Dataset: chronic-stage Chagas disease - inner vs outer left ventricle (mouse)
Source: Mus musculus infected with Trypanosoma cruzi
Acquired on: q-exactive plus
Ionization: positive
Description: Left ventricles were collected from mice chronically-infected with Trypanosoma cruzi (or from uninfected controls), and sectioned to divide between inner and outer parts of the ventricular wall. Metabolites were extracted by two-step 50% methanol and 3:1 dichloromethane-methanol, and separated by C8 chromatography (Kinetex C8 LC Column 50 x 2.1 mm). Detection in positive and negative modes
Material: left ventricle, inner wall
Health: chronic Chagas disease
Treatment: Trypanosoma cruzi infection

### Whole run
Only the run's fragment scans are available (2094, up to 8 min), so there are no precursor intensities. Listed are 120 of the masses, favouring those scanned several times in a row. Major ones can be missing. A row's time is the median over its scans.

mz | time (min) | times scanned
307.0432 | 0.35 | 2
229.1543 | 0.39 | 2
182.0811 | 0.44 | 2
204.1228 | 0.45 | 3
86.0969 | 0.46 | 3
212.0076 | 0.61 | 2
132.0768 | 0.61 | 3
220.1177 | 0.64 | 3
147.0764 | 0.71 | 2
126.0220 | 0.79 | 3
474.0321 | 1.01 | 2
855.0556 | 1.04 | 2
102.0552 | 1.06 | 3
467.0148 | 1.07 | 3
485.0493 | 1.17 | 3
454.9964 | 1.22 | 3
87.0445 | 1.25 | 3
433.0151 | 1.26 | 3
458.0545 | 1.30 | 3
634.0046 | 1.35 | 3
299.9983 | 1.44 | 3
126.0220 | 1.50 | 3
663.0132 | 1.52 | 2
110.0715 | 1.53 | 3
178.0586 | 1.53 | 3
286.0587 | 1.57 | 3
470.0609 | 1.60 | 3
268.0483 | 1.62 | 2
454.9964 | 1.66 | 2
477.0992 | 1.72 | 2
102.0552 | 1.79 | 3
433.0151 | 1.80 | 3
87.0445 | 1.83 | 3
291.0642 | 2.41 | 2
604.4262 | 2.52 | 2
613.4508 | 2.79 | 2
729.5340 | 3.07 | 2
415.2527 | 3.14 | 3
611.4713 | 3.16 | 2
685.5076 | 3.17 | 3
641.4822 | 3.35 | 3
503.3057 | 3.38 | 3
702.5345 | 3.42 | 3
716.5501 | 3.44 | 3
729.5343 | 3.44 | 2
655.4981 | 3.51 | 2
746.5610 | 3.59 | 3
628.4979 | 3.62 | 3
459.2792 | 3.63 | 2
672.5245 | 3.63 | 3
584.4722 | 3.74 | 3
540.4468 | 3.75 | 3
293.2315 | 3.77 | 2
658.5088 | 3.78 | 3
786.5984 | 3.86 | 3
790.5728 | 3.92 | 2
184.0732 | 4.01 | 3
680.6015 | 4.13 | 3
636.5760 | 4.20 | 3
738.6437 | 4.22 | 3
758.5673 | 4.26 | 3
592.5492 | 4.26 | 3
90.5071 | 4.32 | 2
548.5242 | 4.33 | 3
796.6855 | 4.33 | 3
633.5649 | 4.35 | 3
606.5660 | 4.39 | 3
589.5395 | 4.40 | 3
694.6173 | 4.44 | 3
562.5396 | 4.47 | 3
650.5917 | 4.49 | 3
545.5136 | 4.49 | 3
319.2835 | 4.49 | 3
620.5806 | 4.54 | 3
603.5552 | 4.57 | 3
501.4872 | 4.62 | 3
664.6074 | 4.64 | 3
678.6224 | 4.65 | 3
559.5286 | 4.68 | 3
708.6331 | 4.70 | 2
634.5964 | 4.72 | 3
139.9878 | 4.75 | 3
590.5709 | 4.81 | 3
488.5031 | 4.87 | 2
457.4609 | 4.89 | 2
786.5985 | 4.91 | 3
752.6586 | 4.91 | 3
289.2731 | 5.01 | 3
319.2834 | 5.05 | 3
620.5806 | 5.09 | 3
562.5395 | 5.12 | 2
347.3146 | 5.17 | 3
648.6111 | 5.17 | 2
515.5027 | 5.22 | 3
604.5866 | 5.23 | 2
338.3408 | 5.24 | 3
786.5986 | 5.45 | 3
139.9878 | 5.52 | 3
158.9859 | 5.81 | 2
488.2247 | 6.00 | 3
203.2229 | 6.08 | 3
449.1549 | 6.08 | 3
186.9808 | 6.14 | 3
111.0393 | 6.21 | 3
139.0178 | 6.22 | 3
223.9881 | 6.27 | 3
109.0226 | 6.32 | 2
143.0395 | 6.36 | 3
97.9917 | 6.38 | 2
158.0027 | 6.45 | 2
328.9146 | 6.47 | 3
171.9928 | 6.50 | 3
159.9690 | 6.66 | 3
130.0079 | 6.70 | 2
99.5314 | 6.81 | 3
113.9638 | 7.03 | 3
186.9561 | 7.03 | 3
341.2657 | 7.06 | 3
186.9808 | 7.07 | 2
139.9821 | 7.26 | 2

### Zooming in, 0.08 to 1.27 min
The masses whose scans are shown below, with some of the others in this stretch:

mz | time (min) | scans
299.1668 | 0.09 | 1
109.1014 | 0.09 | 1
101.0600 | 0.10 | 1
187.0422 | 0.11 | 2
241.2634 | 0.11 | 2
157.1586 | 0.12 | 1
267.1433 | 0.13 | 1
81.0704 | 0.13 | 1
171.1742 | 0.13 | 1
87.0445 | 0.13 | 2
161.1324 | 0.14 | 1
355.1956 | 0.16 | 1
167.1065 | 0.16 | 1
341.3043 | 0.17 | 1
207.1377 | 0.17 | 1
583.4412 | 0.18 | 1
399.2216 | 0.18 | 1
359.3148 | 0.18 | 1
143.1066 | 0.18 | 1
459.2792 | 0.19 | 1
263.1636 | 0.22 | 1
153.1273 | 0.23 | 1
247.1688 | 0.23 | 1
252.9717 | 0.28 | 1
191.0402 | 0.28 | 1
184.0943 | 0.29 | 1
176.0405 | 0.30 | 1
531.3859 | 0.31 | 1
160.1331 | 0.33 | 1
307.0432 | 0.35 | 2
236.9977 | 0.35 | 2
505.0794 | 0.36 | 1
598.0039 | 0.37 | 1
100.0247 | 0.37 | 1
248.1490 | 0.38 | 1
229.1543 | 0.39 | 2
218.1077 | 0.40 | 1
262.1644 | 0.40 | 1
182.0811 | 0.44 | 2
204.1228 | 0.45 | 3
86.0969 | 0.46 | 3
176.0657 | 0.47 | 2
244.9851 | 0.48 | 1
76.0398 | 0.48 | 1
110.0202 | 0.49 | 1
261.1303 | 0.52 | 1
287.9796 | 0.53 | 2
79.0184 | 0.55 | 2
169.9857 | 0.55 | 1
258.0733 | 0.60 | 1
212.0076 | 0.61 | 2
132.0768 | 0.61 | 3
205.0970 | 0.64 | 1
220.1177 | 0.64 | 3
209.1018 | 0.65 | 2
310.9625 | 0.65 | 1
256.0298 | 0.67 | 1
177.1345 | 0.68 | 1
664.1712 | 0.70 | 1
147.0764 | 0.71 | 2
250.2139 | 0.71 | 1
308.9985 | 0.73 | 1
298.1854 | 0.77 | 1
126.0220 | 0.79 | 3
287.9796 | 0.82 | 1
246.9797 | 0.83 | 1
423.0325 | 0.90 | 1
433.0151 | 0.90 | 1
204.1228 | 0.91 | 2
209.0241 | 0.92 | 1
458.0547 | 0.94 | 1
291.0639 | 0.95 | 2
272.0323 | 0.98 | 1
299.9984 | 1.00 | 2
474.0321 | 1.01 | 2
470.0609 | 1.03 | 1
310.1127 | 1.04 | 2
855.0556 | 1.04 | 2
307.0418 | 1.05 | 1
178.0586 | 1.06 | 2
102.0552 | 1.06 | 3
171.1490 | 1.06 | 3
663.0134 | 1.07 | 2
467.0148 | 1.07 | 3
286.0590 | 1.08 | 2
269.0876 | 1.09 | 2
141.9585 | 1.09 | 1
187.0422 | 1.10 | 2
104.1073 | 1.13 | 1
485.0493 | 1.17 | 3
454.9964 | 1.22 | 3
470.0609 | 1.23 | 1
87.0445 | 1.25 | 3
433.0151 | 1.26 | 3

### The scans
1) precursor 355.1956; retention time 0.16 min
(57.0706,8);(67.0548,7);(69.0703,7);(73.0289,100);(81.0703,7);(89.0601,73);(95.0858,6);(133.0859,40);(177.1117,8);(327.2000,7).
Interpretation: Assigned ions: 89.0601 C4H9O2+, 81.0703 C6H9+, 73.0289 C3H5O2+, 69.0703 C5H9+, 67.0548 C5H7+, 57.0706 C4H9+. Ion C15H31O9+, likely [M+H]+ of C15H30O9; structure open. (p = 0.95). Class: Carboxylic acids and derivatives.
Candidates for C15H30O9 [M+H]+, with the chance of each: O=COCCOCCOCCOCCOCCOCCOCCO (in silico): 0.22 | not listed: 0.78

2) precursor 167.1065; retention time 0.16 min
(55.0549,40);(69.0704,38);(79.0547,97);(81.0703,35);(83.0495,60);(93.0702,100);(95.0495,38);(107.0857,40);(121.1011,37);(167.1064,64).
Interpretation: Peaks explained: 107.0857 C8H11+, 93.0702 C7H9+, 83.0495 C5H7O+, 79.0547 C6H7+. Ion C10H15O2+, likely [M+H]+ of C10H14O2; structure open. (p = 0.92).
Candidates for C10H14O2 [M+H]+, with the chance of each: Nepetalactone, CC1=COC(=O)C2C(C)CCC12: 0.07 | 3-propan-2-ylidene-5-prop-1-en-2-yloxolan-2-one, C=C(C)C1CC(=C(C)C)C(=O)O1: 0.07 | Mintlactone, CC1=C2CCC(C)CC2OC1=O: 0.04 | 2,4-dimethyl-3-(2-methylprop-1-enyl)-2H-furan-5-one, CC(C)=CC1=C(C)C(=O)OC1C: 0.04 | not listed: 0.78

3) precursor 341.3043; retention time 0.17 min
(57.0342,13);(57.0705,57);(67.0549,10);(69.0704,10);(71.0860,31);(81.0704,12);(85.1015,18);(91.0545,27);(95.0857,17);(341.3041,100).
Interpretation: Assigned ions: 95.0857 C7H11+, 91.0545 C7H7+, 85.1015 C6H13+, 71.0860 C5H11+, 57.0705 C4H9+, 57.0342 C3H5O+. Ion formula C21H41O3+; adduct and structure open. (p = 1.00)

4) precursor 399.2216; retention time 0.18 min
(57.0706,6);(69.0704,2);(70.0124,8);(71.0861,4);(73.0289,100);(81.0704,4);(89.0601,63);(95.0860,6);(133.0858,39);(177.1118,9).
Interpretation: Ion C17H35O10+, likely [M+H]+ of C17H34O10; structure open. (p = 0.91).
Candidates for C17H34O10 [M+H]+, with the chance of each: O=COCCOCCOCCOCCOCCOCCOCCOCCO (in silico): 0.17 | O=C(O)CCOCCOCCOCCOCCOCCOCCOCCO: 0.15 | not listed: 0.68

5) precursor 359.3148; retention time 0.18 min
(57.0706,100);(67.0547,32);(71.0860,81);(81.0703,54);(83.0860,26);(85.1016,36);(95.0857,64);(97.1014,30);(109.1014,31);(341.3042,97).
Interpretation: Losses: H2O (water) to 341.3042. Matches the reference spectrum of MG 18:0: C21H42O4, ion [M+H]+.

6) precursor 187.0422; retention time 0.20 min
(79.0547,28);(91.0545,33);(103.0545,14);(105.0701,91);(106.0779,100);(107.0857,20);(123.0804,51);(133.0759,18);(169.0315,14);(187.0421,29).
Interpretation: Assigned product ions: 123.0804 C8H11O+, 105.0701 C8H9+, 91.0545 C7H7+, 79.0547 C6H7+. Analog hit: p-Toluenesulfonic acid | Cc1ccc(S(=O)(=O)O)cc1 | [M+H]+ | delta +14.0157 | +CH2. 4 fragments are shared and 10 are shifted. That gives C8H10O3S ([M+H]+). Most simply one more CH2 (methylated form or homolog), position undetermined. The scaffold is a hypothesis.

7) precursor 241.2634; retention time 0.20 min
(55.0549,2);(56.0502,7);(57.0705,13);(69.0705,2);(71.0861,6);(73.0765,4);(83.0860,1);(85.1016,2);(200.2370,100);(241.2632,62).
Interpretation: Fragment formulas: 200.2370 C13H30N+, 57.0705 C4H9+, 56.0502 C3H6N+. Ion formula C15H33N2+; adduct and structure open. (p = 0.97)

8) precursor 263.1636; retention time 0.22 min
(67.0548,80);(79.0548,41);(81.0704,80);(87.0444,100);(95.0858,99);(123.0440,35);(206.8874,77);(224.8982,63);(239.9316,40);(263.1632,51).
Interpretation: Assigned product ions: 95.0858 C7H11+, 87.0444 C4H7O2+. Ion formula C16H23O3+; adduct and structure open. (p = 0.95)

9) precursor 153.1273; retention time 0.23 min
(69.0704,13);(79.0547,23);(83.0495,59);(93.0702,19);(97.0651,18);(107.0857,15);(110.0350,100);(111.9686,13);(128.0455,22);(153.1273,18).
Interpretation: Precursor loses C2H6O to 107.0857, C4H8 to 97.0651. Fragment formulas: 93.0702 C7H9+, 83.0495 C5H7O+, 79.0547 C6H7+. Ion formula C10H17O+; adduct and structure open. (p = 1.00)

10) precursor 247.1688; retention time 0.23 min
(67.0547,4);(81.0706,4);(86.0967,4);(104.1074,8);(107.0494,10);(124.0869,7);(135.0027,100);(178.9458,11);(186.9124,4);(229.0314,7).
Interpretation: Ion formula C16H23O2+; adduct and structure open. This scan alone may not settle the call. Some main peaks are unassigned, so the spectrum may be mixed.

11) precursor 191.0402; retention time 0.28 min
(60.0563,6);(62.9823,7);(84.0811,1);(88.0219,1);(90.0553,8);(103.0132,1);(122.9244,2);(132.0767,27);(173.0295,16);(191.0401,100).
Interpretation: Precursor loses H2O to 173.0295.

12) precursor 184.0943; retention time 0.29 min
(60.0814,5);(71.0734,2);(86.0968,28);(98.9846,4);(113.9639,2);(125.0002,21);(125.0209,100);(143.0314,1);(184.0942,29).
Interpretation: Precursor loses C3H9N to 125.0209. Assigned ions: 125.0209 C4H6NaO3+, 86.0968 C5H12N+, 60.0814 C3H10N+. Tentatively Carnitine, C[N+](C)(C)CC(O)CC(=O)O (C7H15NO3, [M+Na]+). (p = 0.64).
Candidates for C7H16NO3 [M+Na]+, with the chance of each: Carnitine, C[N+](C)(C)CC(O)CC(=O)O: 0.64 | not listed: 0.36

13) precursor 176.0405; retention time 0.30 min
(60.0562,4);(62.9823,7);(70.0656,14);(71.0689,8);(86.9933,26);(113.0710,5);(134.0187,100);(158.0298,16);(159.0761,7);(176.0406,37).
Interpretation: Precursor loses H2O to 158.0298.

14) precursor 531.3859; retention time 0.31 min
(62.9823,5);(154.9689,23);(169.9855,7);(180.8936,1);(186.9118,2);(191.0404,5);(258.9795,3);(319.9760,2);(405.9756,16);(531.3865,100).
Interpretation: Ion formula C27H56NaO8+; adduct and structure open. Another ion of the same compound would help confirm this.

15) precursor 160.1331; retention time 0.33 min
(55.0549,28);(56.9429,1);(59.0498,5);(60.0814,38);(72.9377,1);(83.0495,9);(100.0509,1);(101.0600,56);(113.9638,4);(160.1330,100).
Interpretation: Fragment formulas: 101.0600 C5H9O2+, 60.0814 C3H10N+, 55.0549 C4H7+. Ion formula C8H18NO2+; adduct and structure open. (p = 1.00)

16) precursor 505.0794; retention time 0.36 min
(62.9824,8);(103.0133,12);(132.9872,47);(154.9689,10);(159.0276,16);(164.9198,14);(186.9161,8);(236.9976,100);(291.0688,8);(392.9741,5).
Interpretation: Reads as inorganic or metal-containing ion. (p = 0.80)

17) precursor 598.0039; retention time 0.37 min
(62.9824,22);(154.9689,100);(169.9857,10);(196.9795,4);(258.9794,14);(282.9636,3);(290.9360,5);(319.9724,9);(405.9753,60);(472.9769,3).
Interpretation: Reads as inorganic or metal-containing ion. (p = 0.80)

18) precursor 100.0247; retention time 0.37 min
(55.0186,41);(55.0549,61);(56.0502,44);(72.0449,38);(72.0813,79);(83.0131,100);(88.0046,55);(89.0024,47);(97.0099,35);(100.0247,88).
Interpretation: No annotation.

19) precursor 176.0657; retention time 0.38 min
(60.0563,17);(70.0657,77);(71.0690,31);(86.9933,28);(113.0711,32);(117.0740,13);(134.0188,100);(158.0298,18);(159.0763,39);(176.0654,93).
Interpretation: Precursor loses C3H6 to 134.0188. Low-mass fragments fit 113.0711 C5H9N2O+.

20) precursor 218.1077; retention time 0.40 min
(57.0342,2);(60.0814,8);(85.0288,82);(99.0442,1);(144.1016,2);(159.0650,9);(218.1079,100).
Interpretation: Low-mass fragments fit 60.0814 C3H10N+.

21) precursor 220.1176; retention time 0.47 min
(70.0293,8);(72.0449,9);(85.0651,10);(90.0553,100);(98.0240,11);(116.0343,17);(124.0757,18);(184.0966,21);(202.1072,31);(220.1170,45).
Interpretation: Losses: H2O (water) to 202.1072. [M+H]+, C9H17NO5, CC(C)(CO)C(O)C(=O)NCCC(=O)O, pantothenic acid [level 2]

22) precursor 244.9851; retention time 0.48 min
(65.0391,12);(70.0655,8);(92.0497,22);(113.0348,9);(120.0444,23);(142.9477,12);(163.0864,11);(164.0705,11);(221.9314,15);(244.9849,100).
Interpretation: Low-mass fragments fit 65.0391 C5H5+.

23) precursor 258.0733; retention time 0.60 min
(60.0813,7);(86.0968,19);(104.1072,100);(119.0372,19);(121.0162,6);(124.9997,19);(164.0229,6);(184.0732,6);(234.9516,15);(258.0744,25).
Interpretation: Appears at about the same time as scan 21, and the two masses fit one molecule, C9H17NO5, as [M+H]+ there and [M+K]+ here. Likely pantothenic acid, CC(C)(CO)C(O)C(=O)NCCC(=O)O (C9H17NO5, [M+K]+). Another ion of the same compound would help confirm this. (p = 0.79)

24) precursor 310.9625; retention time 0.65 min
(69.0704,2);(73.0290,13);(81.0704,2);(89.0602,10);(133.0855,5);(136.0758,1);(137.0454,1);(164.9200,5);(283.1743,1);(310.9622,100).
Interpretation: Low-mass fragments fit 89.0602 C4H9O2+, 81.0704 C6H9+, 73.0290 C3H5O2+, 69.0704 C5H9+.

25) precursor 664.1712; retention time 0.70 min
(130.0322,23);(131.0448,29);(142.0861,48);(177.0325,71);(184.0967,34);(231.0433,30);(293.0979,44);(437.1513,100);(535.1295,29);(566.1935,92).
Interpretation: Precursor loses C5H7NO3 to 535.1295.

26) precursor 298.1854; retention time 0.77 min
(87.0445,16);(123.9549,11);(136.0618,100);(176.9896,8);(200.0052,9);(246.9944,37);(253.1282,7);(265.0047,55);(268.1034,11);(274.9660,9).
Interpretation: Best ion formula, uncertain: C12H28NO7+. This spectrum alone may not be enough to confirm it.

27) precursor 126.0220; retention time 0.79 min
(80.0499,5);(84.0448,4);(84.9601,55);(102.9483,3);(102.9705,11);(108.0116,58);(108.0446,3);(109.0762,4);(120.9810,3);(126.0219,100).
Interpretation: Precursor loses H2O to 108.0116. [M+H]+ of C2H7NO3S: Taurine, NCCS(=O)(=O)O, or an isomer much like it.

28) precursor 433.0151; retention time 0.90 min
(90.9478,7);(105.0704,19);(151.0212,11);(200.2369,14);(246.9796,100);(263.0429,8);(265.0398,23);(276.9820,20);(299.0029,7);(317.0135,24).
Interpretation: Low-mass fragments fit 105.0704 C8H9+.

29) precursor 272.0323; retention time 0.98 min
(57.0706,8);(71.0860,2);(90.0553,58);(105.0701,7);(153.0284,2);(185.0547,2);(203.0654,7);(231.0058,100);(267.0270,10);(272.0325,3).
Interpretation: Low-mass fragments fit 105.0701 C8H9+, 90.0553 C3H8NO2+, 57.0706 C4H9+. Ranked ion formulas (unconfirmed): C11H11ClNO5+ 0.17.

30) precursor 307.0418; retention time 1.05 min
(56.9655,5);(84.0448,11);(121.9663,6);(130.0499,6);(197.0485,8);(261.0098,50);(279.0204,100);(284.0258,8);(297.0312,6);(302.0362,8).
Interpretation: Reads as metal adduct ion. (p = 0.52)

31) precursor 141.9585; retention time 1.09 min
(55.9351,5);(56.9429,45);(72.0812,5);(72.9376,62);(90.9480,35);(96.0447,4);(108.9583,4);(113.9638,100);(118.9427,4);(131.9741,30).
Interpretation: Reads as inorganic or metal-containing ion. (p = 0.80)

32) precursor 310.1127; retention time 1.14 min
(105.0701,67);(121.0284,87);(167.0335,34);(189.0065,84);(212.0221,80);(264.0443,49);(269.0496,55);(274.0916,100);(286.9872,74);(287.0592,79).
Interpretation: Precursor loses 2 H2O to 274.0916. Peaks explained: 274.0916 C11H16NO7+, 167.0335 C8H7O4+, 121.0284 C7H5O2+, 105.0701 C8H9+. Likely N-acetylneuraminate, CC(=O)NC1C(O)CC(O)(C(=O)O)OC1C(O)C(O)CO or a close isomer (C11H19NO9, [M+H]+). (p = 0.74). Class: Organooxygen compounds.
Candidates for C11H19NO9 [M+H]+, with the chance of each: N-acetylneuraminate, CC(=O)NC1C(O)CC(O)(C(=O)O)OC1C(O)C(O)CO: 0.28 | Aceneuramic acid, CC(=O)NC(C(O)CC(=O)C(=O)O)C(O)C(O)C(O)CO: 0.14 | CC(=O)NC(C(O)C(O)CO)C1OC(O)(C(=O)O)CC1O: 0.08 | CC(=O)NC1C(O)CC2(OC1C(O)C(O)CO)OC2(O)O: 0.07 | CC(=O)NC1C(O)CC(O)(C(=O)O)OC(C(O)CO)C1O: 0.06 | not listed: 0.37

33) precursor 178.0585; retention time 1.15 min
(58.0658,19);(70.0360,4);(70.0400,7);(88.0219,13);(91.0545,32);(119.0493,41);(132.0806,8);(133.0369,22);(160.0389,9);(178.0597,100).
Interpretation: Precursor loses CH3NO to 133.0369. Assigned product ions: 133.0369 C5H6N2NaO+, 58.0658 C3H8N+. Ion formula C6H9N3NaO2+; adduct and structure open.

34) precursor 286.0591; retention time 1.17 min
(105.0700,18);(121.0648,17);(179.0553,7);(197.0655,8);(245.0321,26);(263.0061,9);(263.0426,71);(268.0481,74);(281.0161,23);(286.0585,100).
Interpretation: Low-mass fragments fit 121.0648 C8H9O+, 105.0700 C8H9+.

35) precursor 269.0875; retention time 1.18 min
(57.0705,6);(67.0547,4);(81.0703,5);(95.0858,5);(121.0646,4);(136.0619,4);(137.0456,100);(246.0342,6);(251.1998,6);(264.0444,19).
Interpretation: Precursor loses C5H8O4 to 137.0456. Assigned product ions: 137.0456 C5H5N4O+, 95.0858 C7H11+, 57.0705 C4H9+. Tentatively Inosine, O=c1nc[nH]c2c1ncn2C1OC(CO)C(O)C1O (C10H12N4O5, [M+H]+). (p = 0.70).
Candidates for C10H12N4O5 [M+H]+, with the chance of each: Inosine, O=c1nc[nH]c2c1ncn2C1OC(CO)C(O)C1O: 0.70 | Allopurinol riboside, OCC1OC(n2ncc3c(O)ncnc32)C(O)C1O: 0.06 | not listed: 0.24

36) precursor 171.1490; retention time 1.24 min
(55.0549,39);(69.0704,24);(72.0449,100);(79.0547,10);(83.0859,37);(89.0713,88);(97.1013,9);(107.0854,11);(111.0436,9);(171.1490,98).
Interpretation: Assigned ions: 107.0854 C8H11+, 89.0713 C3H9N2O+, 83.0859 C6H11+, 72.0449 C3H6NO+, 69.0704 C5H9+, 55.0549 C4H7+. Ion C9H19N2O+, likely [M+H]+ of C9H18N2O; structure open. (p = 0.86).
Candidates for C9H18N2O [M+H]+, with the chance of each: 3-Cyclohexyl-1,1-dimethylurea, CN(C)C(=O)NC1CCCCC1: 0.46 | not listed: 0.54

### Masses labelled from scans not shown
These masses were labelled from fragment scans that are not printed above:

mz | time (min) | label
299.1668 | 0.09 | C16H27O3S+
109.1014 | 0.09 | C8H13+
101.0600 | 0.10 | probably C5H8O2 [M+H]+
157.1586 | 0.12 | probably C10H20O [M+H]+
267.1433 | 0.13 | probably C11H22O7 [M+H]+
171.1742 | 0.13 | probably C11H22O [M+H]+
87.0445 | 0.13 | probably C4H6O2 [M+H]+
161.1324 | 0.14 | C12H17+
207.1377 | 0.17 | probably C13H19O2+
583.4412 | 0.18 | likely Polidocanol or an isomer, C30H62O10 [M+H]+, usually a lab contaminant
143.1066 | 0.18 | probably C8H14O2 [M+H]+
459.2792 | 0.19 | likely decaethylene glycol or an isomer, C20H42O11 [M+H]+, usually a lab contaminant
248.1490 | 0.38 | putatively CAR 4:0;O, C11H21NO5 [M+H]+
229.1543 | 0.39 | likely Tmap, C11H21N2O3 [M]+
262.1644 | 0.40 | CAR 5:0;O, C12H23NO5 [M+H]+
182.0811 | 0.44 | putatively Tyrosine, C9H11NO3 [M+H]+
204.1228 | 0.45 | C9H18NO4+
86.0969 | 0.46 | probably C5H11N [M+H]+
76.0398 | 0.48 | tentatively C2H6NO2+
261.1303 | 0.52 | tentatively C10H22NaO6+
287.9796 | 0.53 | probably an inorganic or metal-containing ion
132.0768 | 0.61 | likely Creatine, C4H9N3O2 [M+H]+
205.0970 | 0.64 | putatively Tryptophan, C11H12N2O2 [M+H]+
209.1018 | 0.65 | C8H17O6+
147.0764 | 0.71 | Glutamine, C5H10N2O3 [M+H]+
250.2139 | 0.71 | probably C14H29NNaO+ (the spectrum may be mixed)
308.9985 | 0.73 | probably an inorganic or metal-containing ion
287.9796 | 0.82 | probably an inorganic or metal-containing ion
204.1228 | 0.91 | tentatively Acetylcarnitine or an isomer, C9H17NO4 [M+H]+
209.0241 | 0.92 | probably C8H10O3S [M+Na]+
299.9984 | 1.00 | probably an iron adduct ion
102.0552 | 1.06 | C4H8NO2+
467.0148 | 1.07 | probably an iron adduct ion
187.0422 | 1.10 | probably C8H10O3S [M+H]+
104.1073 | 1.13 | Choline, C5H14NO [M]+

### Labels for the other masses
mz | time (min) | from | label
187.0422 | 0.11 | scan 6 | probably C8H10O3S [M+H]+
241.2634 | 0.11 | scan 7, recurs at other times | C15H33N2+ (perhaps background, or a peak's tail)
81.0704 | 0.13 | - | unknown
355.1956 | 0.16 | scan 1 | probably C15H30O9 [M+H]+
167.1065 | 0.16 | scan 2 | probably C10H14O2 [M+H]+
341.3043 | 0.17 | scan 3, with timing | probably [M+H-H2O]+ of the molecule that gives 359.3148 (putatively MG 18:0)
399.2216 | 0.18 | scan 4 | probably C17H34O10 [M+H]+
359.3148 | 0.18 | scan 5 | putatively MG 18:0, C21H42O4 [M+H]+
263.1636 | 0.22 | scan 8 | C16H23O3+
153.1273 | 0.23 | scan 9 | C10H17O+
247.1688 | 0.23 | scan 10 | probably C16H23O2+ (the spectrum may be mixed)
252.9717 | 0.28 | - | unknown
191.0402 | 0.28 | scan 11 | unknown
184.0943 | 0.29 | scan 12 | tentatively Carnitine, C7H15NO3 [M+Na]+
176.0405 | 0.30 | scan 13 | unknown
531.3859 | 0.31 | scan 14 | probably C27H56NaO8+
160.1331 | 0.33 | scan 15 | C8H18NO2+
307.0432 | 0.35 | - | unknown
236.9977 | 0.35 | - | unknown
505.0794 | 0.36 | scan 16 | probably an inorganic or metal-containing ion
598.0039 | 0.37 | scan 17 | probably an inorganic or metal-containing ion
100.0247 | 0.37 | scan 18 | unknown
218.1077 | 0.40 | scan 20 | unknown
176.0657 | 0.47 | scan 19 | unknown
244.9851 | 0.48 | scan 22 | unknown
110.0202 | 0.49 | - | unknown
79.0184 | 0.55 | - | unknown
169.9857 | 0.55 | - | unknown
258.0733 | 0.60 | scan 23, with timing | probably [M+K]+ of the molecule that gives 220.1177 (putatively pantothenic acid)
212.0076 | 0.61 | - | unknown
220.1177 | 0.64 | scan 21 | putatively pantothenic acid, C9H17NO5 [M+H]+
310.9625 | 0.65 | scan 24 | unknown
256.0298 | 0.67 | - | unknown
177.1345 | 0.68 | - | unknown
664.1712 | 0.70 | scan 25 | unknown
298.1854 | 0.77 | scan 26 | tentatively C12H28NO7+
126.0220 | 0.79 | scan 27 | likely Taurine or an isomer, C2H7NO3S [M+H]+
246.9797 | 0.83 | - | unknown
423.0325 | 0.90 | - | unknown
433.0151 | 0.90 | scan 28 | unknown
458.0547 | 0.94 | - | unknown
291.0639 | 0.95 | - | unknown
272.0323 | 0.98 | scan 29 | unknown
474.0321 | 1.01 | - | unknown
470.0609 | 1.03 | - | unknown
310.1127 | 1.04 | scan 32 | likely N-acetylneuraminate or an isomer, C11H19NO9 [M+H]+
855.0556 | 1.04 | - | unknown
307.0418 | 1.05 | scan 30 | probably a metal adduct ion
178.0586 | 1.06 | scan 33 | probably C6H9N3NaO2+
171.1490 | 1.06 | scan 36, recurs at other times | probably C9H18N2O [M+H]+ (perhaps background, or a peak's tail)
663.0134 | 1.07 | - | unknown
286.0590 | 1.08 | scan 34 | unknown
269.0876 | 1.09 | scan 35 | tentatively Inosine, C10H12N4O5 [M+H]+
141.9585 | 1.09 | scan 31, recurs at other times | probably an inorganic or metal-containing ion (perhaps background, or a peak's tail)
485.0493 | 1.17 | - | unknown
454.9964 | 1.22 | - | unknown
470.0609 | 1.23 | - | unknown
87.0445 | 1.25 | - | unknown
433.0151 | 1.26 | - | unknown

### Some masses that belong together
- At 0.18 min, 2 masses probably come from one molecule, putatively MG 18:0 (C21H42O4): 359.3148 [M+H]+ and 341.3043 [M+H-H2O]+.
- At 0.64 min, 2 masses probably come from one molecule, putatively pantothenic acid (C9H17NO5): 220.1177 [M+H]+ and 258.0733 [M+K]+.